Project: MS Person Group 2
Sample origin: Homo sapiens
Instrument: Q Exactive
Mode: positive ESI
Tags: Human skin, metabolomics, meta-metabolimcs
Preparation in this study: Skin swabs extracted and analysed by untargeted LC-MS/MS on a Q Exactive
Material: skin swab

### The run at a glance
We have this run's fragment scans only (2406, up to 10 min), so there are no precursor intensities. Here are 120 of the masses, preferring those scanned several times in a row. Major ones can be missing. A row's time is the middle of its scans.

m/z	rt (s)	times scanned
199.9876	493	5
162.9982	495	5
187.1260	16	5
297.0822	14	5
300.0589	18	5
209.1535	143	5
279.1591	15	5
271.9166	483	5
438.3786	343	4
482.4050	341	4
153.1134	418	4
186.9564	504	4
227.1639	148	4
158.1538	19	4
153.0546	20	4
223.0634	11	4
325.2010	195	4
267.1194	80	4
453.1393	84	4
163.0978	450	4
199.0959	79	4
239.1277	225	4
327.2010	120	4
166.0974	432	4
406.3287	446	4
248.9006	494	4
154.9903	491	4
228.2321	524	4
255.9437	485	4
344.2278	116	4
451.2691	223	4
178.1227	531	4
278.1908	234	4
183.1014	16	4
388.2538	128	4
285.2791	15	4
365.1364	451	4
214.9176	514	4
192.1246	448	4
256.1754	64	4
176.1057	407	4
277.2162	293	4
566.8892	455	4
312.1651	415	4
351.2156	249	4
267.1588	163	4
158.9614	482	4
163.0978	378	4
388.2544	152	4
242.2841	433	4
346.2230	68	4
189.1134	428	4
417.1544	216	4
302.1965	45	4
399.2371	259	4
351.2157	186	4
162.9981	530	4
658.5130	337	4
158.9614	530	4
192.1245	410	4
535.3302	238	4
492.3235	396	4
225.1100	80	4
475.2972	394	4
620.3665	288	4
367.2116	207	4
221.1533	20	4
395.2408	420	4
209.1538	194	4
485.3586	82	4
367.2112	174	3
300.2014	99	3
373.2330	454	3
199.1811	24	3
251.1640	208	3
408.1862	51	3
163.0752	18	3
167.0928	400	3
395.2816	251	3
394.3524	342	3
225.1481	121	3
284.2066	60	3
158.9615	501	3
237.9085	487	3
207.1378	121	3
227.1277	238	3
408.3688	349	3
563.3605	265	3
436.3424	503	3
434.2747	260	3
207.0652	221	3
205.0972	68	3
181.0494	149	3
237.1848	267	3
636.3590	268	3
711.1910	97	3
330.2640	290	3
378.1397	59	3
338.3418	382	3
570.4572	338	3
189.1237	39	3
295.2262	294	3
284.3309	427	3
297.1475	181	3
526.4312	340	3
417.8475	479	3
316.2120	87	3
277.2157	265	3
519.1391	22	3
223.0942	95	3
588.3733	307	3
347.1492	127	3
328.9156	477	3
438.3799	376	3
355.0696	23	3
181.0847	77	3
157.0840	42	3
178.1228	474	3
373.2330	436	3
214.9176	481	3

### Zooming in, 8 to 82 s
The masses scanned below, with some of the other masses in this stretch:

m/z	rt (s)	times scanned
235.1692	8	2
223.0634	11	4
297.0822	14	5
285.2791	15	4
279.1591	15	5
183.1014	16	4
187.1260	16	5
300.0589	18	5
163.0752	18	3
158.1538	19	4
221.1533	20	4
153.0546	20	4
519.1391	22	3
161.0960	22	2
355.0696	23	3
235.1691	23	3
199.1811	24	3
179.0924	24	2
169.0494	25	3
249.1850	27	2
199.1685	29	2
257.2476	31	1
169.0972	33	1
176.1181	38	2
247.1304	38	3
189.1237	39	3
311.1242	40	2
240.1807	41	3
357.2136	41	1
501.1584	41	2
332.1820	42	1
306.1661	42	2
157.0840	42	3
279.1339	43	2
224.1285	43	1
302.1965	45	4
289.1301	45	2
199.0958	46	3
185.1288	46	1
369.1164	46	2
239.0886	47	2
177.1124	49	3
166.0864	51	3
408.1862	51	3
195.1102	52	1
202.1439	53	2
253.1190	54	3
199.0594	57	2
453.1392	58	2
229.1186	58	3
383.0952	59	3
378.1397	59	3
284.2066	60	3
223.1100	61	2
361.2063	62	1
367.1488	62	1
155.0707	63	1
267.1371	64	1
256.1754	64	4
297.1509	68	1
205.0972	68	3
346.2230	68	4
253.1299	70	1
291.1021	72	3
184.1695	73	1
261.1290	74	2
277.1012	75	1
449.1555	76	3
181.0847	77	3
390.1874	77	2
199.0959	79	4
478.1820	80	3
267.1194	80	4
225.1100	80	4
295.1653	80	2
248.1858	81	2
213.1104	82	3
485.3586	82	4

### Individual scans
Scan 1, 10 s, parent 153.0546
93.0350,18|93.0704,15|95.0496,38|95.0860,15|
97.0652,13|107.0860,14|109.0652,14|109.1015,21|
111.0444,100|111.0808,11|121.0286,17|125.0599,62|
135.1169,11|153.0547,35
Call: The ion is C8H9O3+.
Peaks: 153.0547: C8H9O3+ precursor; 125.0599: C7H9O2+ (CO lost); 121.0286: C7H5O2+ (CH4O lost); 111.0444: C6H7O2+ (C2H2O lost); 109.0652: C7H9O+ (CO2 lost); 97.0652: C6H9O+ (C2O2 lost); 95.0496: C6H7O+ (C2H2O2 lost)

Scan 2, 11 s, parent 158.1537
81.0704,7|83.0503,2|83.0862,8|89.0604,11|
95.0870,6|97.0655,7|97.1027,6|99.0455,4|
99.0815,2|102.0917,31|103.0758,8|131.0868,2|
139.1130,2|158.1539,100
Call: Ion C9H20NO+, likely [M+H]+ of C9H19NO; structure open.
Peaks: 158.1539: C9H20NO+ precursor; 102.0917: C5H12NO+ (C4H8 lost); 83.0862: C6H11+ (C3H9NO lost); 81.0704: C6H9+

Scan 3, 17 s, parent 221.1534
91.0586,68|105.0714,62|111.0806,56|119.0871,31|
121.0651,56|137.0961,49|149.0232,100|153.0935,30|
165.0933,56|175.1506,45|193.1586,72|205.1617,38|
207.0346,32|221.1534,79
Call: Best ion formula, uncertain: C14H21O2+.

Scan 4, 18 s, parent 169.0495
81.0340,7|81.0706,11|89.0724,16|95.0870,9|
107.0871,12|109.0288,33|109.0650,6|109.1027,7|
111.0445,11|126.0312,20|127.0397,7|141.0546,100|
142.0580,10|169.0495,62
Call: The ion is C8H9O4+.
Peaks: 169.0495: C8H9O4+ precursor; 141.0546: C7H9O3+ (CO lost); 127.0397: C6H7O3+ (C2H2O lost); 126.0312: C6H6O3+•; 111.0445: C6H7O2+ (C2H2O2 lost); 109.0288: C6H5O2+ (C2H4O2 lost); 81.0706: C6H9+ (C2O4 lost); 81.0340: C5H5O+ (C3H4O3 lost)

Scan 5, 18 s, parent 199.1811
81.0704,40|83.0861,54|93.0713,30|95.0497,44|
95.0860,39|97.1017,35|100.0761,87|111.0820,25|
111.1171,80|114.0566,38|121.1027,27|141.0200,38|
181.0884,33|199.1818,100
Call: Best ion formula, uncertain: C11H23N2O+. Another ion of the same compound would help confirm this.

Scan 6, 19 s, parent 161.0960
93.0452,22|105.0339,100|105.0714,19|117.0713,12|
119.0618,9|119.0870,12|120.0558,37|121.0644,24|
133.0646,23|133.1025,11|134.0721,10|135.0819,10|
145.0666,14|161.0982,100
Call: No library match. No formula scored well. Neutral losses: C2H4 to 133.0646, C4H8 to 105.0339. Low-mass fragments fit 120.0558 C6H6N3+, 93.0452 C5H5N2+.

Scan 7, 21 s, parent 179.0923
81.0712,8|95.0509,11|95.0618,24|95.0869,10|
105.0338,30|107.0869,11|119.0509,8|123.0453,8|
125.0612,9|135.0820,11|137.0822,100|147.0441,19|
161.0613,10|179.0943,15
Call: The ion is C8H11N4O+. Another ion of the same compound would help confirm this.
Peaks: 179.0943: C8H11N4O+ precursor; 137.0822: C6H9N4+ (C2H2O lost)

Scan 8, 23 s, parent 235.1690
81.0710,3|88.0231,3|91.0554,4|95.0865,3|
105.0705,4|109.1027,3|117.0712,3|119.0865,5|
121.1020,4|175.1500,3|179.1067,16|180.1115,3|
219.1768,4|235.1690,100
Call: The ion is C15H23O2+.
Ranked candidates for C15H22O2 [M+H]+: 28% Polygodial, CC1(C)CCCC2(C)C(C=O)C(C=O)=CCC12; 5% (4,8-dimethyl-9-tricyclo[5.2.2.01,6]undec-3-enyl) acetate, CC(=O)OC1C(C)C2CCC13CC=C(C)CC23; 5% 4-methoxy-2,3,5-trimethyl-6-(3-methylbut-3-enyl)phenol, C=C(C)CCc1c(C)c(OC)c(C)c(C)c1O; 62% something else
Peaks: 235.1690: C15H23O2+ precursor; 179.1067: C11H15O2+ (C4H8 lost); 121.1020: C9H13+; 119.0865: C9H11+; 105.0705: C8H9+; 95.0865: C7H11+

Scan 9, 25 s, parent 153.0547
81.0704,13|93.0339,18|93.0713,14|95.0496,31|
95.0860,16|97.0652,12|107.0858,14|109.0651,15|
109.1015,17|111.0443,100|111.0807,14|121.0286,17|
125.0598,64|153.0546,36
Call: The ion is C8H9O3+.
Peaks: 153.0546: C8H9O3+ precursor; 125.0598: C7H9O2+ (CO lost); 121.0286: C7H5O2+ (CH4O lost); 111.0443: C6H7O2+ (C2H2O lost); 109.0651: C7H9O+ (CO2 lost); 97.0652: C6H9O+ (C2O2 lost); 95.0496: C6H7O+ (C2H2O2 lost); 93.0339: C6H5O+ (C2H4O2 lost); 81.0704: C6H9+ (C2O3 lost)

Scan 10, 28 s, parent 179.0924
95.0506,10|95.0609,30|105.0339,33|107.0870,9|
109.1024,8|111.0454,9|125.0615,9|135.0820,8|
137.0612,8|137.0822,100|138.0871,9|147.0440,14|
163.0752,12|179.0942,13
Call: The ion is C8H11N4O+. Another ion of the same compound would help confirm this.
Peaks: 179.0942: C8H11N4O+ precursor; 137.0822: C6H9N4+ (C2H2O lost); 95.0609: C5H7N2+ (C3H4N2O lost)

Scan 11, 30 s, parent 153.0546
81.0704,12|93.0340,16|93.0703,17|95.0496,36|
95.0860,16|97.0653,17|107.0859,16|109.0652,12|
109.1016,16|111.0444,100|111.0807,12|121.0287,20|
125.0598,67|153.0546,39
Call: The ion is C8H9O3+.
Peaks: 153.0546: C8H9O3+ precursor; 125.0598: C7H9O2+ (CO lost); 121.0287: C7H5O2+ (CH4O lost); 111.0444: C6H7O2+ (C2H2O lost); 109.0652: C7H9O+ (CO2 lost); 97.0653: C6H9O+ (C2O2 lost); 95.0496: C6H7O+ (C2H2O2 lost); 93.0340: C6H5O+ (C2H4O2 lost); 81.0704: C6H9+ (C2O3 lost)

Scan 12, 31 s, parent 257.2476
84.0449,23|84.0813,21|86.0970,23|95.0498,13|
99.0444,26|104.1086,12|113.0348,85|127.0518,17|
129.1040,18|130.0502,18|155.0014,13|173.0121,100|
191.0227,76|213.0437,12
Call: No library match. No formula scored well.

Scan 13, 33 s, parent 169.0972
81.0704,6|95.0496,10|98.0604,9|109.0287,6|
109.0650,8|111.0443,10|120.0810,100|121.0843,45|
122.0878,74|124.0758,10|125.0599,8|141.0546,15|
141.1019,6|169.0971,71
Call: Best ion formula, uncertain: C8H13N2O2+. The call may need more than this one scan.

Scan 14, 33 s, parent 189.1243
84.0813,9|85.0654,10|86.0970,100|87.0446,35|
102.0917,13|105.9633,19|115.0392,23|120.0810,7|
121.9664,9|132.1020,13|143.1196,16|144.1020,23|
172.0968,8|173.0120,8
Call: Ion C8H17N2O3+, likely [M+H]+ of C8H16N2O3; structure open. Likely class: Carboxylic acids and derivatives.
Peaks: 172.0968: C8H14NO3+ (NH3 lost); 144.1020: C7H14NO2+ (CH3NO lost); 132.1020: C6H14NO2+ (C2H3NO lost); 115.0392: C5H7O3+ (C3H10N2 lost); 102.0917: C5H12NO+ (C3H5NO2 lost); 87.0446: C4H7O2+; 86.0970: C5H12N+; 85.0654: C5H9O+; 84.0813: C5H10N+

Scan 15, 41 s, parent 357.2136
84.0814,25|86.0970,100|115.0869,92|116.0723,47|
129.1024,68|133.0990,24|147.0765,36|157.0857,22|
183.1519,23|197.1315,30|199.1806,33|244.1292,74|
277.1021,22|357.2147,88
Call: Ion C16H29N4O5+, likely [M+H]+ of C16H28N4O5; structure open.
Peaks: 357.2147: C16H29N4O5+ precursor; 244.1292: C10H18N3O4+; 199.1806: C11H23N2O+; 157.0857: C8H13O3+; 147.0765: C5H11N2O3+; 129.1024: C6H13N2O+; 115.0869: C5H11N2O+; 86.0970: C5H12N+; 84.0814: C5H10N+

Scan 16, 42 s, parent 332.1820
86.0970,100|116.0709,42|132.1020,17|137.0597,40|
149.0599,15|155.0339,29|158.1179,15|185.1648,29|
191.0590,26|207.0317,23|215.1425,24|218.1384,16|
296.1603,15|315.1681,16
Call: Best ion formula, uncertain: C14H26N3O6+. The call may need more than this one scan.
Peaks: 296.1603: C14H22N3O4+ (2 H2O lost); 218.1384: C10H20NO4+; 215.1425: C13H17N3+•; 185.1648: C10H21N2O+; 158.1179: C8H16NO2+; 155.0339: C7H7O4+; 149.0599: C9H9O2+; 137.0597: C8H9O2+; 132.1020: C6H14NO2+; 116.0709: C5H10NO2+; 86.0970: C5H12N+

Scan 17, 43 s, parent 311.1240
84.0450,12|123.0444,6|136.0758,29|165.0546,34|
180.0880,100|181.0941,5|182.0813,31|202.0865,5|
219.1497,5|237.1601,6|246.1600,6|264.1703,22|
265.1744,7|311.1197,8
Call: Best ion formula, uncertain: C14H19N2O6+.

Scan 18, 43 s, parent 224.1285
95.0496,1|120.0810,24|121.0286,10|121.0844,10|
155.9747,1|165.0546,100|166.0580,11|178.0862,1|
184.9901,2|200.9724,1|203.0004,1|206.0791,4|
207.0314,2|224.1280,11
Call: Ion C12H18NO3+, likely [M]+ of C12H18NO3; structure open.
Ranked candidates for C12H18NO3 [M]+: 31% 4-Hydroxybenzoylcholine, C[N+](C)(C)CCOC(=O)c1ccc(O)cc1; 69% something else
Peaks: 224.1280: C12H18NO3+ precursor; 165.0546: C9H9O3+ (C3H9N lost); 121.0286: C7H5O2+; 120.0810: C8H10N+

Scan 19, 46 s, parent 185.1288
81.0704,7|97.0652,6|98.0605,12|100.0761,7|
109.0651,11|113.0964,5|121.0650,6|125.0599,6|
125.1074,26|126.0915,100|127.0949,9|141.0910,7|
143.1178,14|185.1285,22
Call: Ion C9H17N2O2+, likely [M+H]+ of C9H16N2O2; structure open.
Ranked candidates for C9H16N2O2 [M+H]+: 47% N-[3-(2-oxopyrrolidin-1-yl)propyl]acetamide, CC(=O)NCCCN1CCCC1=O; 53% something else
Peaks: 185.1285: C9H17N2O2+ precursor; 143.1178: C7H15N2O+ (C2H2O lost); 141.0910: C8H13O2+ (CH4N2 lost); 126.0915: C7H12NO+ (C2H5NO lost); 125.0599: C7H9O2+ (C2H8N2 lost); 121.0650: C8H9O+; 113.0964: C7H13O+ (C2H4N2O lost); 109.0651: C7H9O+ (C2H8N2O lost); 100.0761: C5H10NO+ (C4H7NO lost); 98.0605: C5H8NO+ (C4H9NO lost); 97.0652: C6H9O+ (C3H8N2O lost); 81.0704: C6H9+

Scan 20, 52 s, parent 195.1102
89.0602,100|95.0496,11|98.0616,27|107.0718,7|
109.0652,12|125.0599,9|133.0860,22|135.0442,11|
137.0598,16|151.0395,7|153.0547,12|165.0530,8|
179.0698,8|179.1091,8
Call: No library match. No formula scored well. Low-mass fragments fit 133.0860 C6H13O3+, 89.0602 C4H9O2+. Commonly read as 133.0860 (polyethylene glycol unit), 89.0602 (polyethylene glycol unit), though other structures fit.

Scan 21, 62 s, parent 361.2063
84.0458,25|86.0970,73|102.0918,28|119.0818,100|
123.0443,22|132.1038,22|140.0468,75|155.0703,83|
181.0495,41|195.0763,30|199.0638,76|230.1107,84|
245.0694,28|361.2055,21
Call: Best ion formula, uncertain: C15H29N4O6+. This scan alone may not settle the call.
Peaks: 361.2055: C15H29N4O6+ precursor; 199.0638: C12H9NO2+•; 195.0763: C9H11N2O3+; 181.0495: C9H9O4+; 155.0703: C8H11O3+; 140.0468: C7H8O3+•; 123.0443: C7H7O2+; 119.0818: C4H11N2O2+; 102.0918: C5H12NO+; 86.0970: C5H12N+

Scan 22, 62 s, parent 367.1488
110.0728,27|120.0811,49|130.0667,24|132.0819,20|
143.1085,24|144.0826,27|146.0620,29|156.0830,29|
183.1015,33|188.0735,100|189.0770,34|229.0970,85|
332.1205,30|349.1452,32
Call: Best ion formula, uncertain: C17H23N2O7+. The call may need more than this one scan. Much of the strong signal is not assigned to this ion.

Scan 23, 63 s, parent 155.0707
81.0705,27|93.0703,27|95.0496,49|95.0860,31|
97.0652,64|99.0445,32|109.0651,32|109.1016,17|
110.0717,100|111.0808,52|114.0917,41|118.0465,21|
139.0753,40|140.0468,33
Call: Ion C8H11O3+, likely [M+H]+ of C8H10O3; structure open.
Peaks: 140.0468: C7H8O3+•; 111.0808: C7H11O+ (CO2 lost); 109.0651: C7H9O+ (CH2O2 lost); 99.0445: C5H7O2+ (C3H4O lost); 97.0652: C6H9O+ (C2H2O2 lost); 95.0496: C6H7O+ (C2H4O2 lost); 93.0703: C7H9+ (CH2O3 lost); 81.0705: C6H9+ (C2H2O3 lost)

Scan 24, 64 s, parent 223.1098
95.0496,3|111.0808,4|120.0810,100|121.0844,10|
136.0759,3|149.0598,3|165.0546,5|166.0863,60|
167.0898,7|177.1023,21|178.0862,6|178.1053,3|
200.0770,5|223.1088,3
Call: Tentatively Glycyl-phenylalanine, NCC(=O)NC(Cc1ccccc1)C(=O)O or a related isomer (C11H14N2O3, [M+H]+).
Ranked candidates for C11H14N2O3 [M+H]+: 11% Glycyl-phenylalanine, NCC(=O)NC(Cc1ccccc1)C(=O)O; 89% something else
Peaks: 223.1088: C11H15N2O3+ precursor; 178.0862: C10H12NO2+ (CH3NO lost); 177.1023: C10H13N2O+ (CH2O2 lost); 166.0863: C9H12NO2+ (C2H3NO lost); 165.0546: C9H9O3+ (C2H6N2 lost); 120.0810: C8H10N+; 111.0808: C7H11O+

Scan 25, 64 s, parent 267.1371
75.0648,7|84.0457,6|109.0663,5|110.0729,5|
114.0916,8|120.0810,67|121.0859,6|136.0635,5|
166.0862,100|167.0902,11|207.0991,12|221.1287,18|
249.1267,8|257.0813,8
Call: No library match. Candidate ion formulas, none certain: C10H23N2O4S+, score 0.17. Low-mass fragments fit 120.0810 C8H10N+, 114.0916 C6H12NO+. Commonly read as 120.0810 (phenylalanine immonium), though other structures fit.

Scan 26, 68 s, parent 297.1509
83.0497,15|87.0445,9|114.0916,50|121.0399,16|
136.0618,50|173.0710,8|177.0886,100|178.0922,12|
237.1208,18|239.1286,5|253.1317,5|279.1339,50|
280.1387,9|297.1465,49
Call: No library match. No formula scored well. Low-mass fragments fit 136.0618 C5H6N5+, 87.0445 C4H7O2+, 83.0497 C5H7O+. Commonly read as 136.0618 (protonated adenine), though other structures fit.

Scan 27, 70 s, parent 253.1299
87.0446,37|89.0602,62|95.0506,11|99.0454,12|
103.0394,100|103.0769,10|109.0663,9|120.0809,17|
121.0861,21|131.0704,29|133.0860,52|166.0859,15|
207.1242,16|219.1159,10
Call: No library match. Candidate ion formulas, none certain: C11H17N4O3+, score 0.47. Neutral losses: CH2O2 to 207.1242. Low-mass fragments fit 133.0860 C6H13O3+, 131.0704 C6H11O3+, 121.0861 C5H13O3+, 120.0809 C8H10N+, 103.0394 C4H7O3+, 89.0602 C4H9O2+, 87.0446 C4H7O2+. Commonly read as 133.0860 (polyethylene glycol unit), 120.0809 (phenylalanine immonium), 89.0602 (polyethylene glycol unit), though other structures fit.

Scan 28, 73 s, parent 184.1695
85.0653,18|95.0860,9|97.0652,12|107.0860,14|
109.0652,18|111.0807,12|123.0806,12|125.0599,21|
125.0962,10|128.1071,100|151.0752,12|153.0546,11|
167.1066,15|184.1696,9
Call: Ion C11H22NO+, likely [M+H]+ of C11H21NO; structure open.
Peaks: 184.1696: C11H22NO+ precursor; 128.1071: C7H14NO+ (C4H8 lost); 111.0807: C7H11O+ (C4H11N lost); 107.0860: C8H11+; 97.0652: C6H9O+ (C5H13N lost); 95.0860: C7H11+ (C4H11NO lost); 85.0653: C5H9O+ (C6H13N lost)

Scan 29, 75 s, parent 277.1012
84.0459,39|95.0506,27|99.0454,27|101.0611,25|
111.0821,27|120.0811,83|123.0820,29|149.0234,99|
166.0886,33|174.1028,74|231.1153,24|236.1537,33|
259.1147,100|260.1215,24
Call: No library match. No formula scored well. Low-mass fragments fit 120.0811 C8H10N+. Commonly read as 120.0811 (phenylalanine immonium), though other structures fit.

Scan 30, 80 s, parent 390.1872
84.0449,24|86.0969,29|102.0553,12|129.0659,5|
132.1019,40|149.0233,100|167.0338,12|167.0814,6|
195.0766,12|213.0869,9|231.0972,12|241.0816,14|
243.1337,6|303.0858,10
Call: Tentatively Glu-Glu-Leu, CC(C)CC(NC(=O)C(CCC(=O)O)NC(=O)C(N)CCC(=O)O)C(=O)O or a related isomer (C16H27N3O8, [M+H]+). Likely class: Polypeptides.
Ranked candidates for C16H27N3O8 [M+H]+: 34% Glu-Glu-Leu, CC(C)CC(NC(=O)C(CCC(=O)O)NC(=O)C(N)CCC(=O)O)C(=O)O; 10% Glu-Glu-Ile, CCC(C)C(NC(=O)C(CCC(=O)O)NC(=O)C(N)CCC(=O)O)C(=O)O; 56% something else
Peaks: 243.1337: C11H19N2O4+; 241.0816: C10H13N2O5+; 231.0972: C9H15N2O5+; 213.0869: C9H13N2O4+; 195.0766: C9H11N2O3+; 167.0814: C8H11N2O2+; 167.0338: C8H7O4+; 149.0233: C8H5O3+; 132.1019: C6H14NO2+; 129.0659: C5H9N2O2+; 102.0553: C4H8NO2+; 86.0969: C5H12N+; 84.0449: C4H6NO+

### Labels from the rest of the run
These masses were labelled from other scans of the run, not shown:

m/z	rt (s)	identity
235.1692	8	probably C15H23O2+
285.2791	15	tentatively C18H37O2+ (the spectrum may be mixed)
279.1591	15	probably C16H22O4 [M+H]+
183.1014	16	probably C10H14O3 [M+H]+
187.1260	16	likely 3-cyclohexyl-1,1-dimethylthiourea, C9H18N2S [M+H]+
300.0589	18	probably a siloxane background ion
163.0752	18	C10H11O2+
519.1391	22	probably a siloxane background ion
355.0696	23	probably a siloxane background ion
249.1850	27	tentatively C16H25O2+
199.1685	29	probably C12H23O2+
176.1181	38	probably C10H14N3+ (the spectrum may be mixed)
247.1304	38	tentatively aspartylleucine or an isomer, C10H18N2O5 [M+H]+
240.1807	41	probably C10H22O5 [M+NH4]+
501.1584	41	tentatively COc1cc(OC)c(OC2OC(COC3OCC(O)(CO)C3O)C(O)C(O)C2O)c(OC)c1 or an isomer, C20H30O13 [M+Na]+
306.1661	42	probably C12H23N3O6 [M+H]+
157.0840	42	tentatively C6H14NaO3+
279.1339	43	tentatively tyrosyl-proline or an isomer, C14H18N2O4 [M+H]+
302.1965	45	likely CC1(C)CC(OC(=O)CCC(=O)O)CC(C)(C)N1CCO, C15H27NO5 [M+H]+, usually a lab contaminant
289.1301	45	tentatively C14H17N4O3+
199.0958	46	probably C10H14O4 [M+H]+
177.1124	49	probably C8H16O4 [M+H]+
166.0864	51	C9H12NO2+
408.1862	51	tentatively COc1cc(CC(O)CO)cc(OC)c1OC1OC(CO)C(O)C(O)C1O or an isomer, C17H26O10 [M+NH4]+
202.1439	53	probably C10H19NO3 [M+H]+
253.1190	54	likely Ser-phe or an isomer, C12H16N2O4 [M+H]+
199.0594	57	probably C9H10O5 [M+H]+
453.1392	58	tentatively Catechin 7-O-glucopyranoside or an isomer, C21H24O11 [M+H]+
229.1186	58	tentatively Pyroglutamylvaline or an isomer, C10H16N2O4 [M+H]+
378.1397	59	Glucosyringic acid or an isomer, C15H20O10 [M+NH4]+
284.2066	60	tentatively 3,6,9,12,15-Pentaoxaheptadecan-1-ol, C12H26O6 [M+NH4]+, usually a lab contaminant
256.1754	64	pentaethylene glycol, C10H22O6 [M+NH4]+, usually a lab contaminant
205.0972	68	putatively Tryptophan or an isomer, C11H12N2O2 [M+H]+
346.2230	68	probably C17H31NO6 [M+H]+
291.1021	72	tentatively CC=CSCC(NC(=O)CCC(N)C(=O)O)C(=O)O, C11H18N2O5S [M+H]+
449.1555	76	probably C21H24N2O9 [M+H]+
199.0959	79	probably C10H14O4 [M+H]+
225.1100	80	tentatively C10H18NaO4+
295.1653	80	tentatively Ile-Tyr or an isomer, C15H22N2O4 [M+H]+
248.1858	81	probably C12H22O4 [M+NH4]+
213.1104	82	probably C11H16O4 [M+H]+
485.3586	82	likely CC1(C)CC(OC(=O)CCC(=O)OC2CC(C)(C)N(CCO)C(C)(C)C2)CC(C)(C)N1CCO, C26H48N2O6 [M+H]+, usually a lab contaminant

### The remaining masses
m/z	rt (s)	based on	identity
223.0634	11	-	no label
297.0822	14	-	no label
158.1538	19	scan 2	probably C9H19NO [M+H]+
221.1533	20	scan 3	tentatively C14H21O2+
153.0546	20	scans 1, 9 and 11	C8H9O3+
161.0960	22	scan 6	no label
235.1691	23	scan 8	C15H23O2+
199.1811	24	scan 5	tentatively C11H23N2O+
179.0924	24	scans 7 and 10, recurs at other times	probably C8H11N4O+ (perhaps background, or a peak's tail)
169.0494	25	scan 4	C8H9O4+
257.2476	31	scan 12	no label
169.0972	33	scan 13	tentatively C8H13N2O2+
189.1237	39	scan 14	probably C8H16N2O3 [M+H]+
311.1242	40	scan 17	tentatively C14H19N2O6+
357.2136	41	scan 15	probably C16H28N4O5 [M+H]+
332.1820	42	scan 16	tentatively C14H26N3O6+
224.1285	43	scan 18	probably C12H18NO3 [M]+
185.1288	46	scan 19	probably C9H16N2O2 [M+H]+
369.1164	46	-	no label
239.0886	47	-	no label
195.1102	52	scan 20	no label
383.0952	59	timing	probably [M+Na]+ of the molecule that gives 378.1397 (Glucosyringic acid or an isomer)
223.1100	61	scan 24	tentatively Glycyl-phenylalanine or an isomer, C11H14N2O3 [M+H]+
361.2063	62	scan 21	tentatively C15H29N4O6+
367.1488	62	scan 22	tentatively C17H23N2O7+ (the spectrum may be mixed)
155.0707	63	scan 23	probably C8H10O3 [M+H]+
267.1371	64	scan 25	no label
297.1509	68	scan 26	no label
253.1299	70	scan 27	no label
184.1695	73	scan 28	probably C11H21NO [M+H]+
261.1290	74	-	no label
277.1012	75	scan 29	no label
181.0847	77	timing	probably [M+H-H2O]+ of the molecule that gives 199.0959 (C10H14O4)
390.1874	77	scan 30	tentatively Glu-Glu-Leu or an isomer, C16H27N3O8 [M+H]+
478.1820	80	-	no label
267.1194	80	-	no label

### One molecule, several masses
- At 59 s, 2 masses probably come from one molecule, Glucosyringic acid or an isomer (C15H20O10): 378.1397 [M+NH4]+ and 383.0952 [M+Na]+.
- At 79 s, 2 masses probably come from one molecule, C10H14O4: 199.0959 [M+H]+ and 181.0847 [M+H-H2O]+.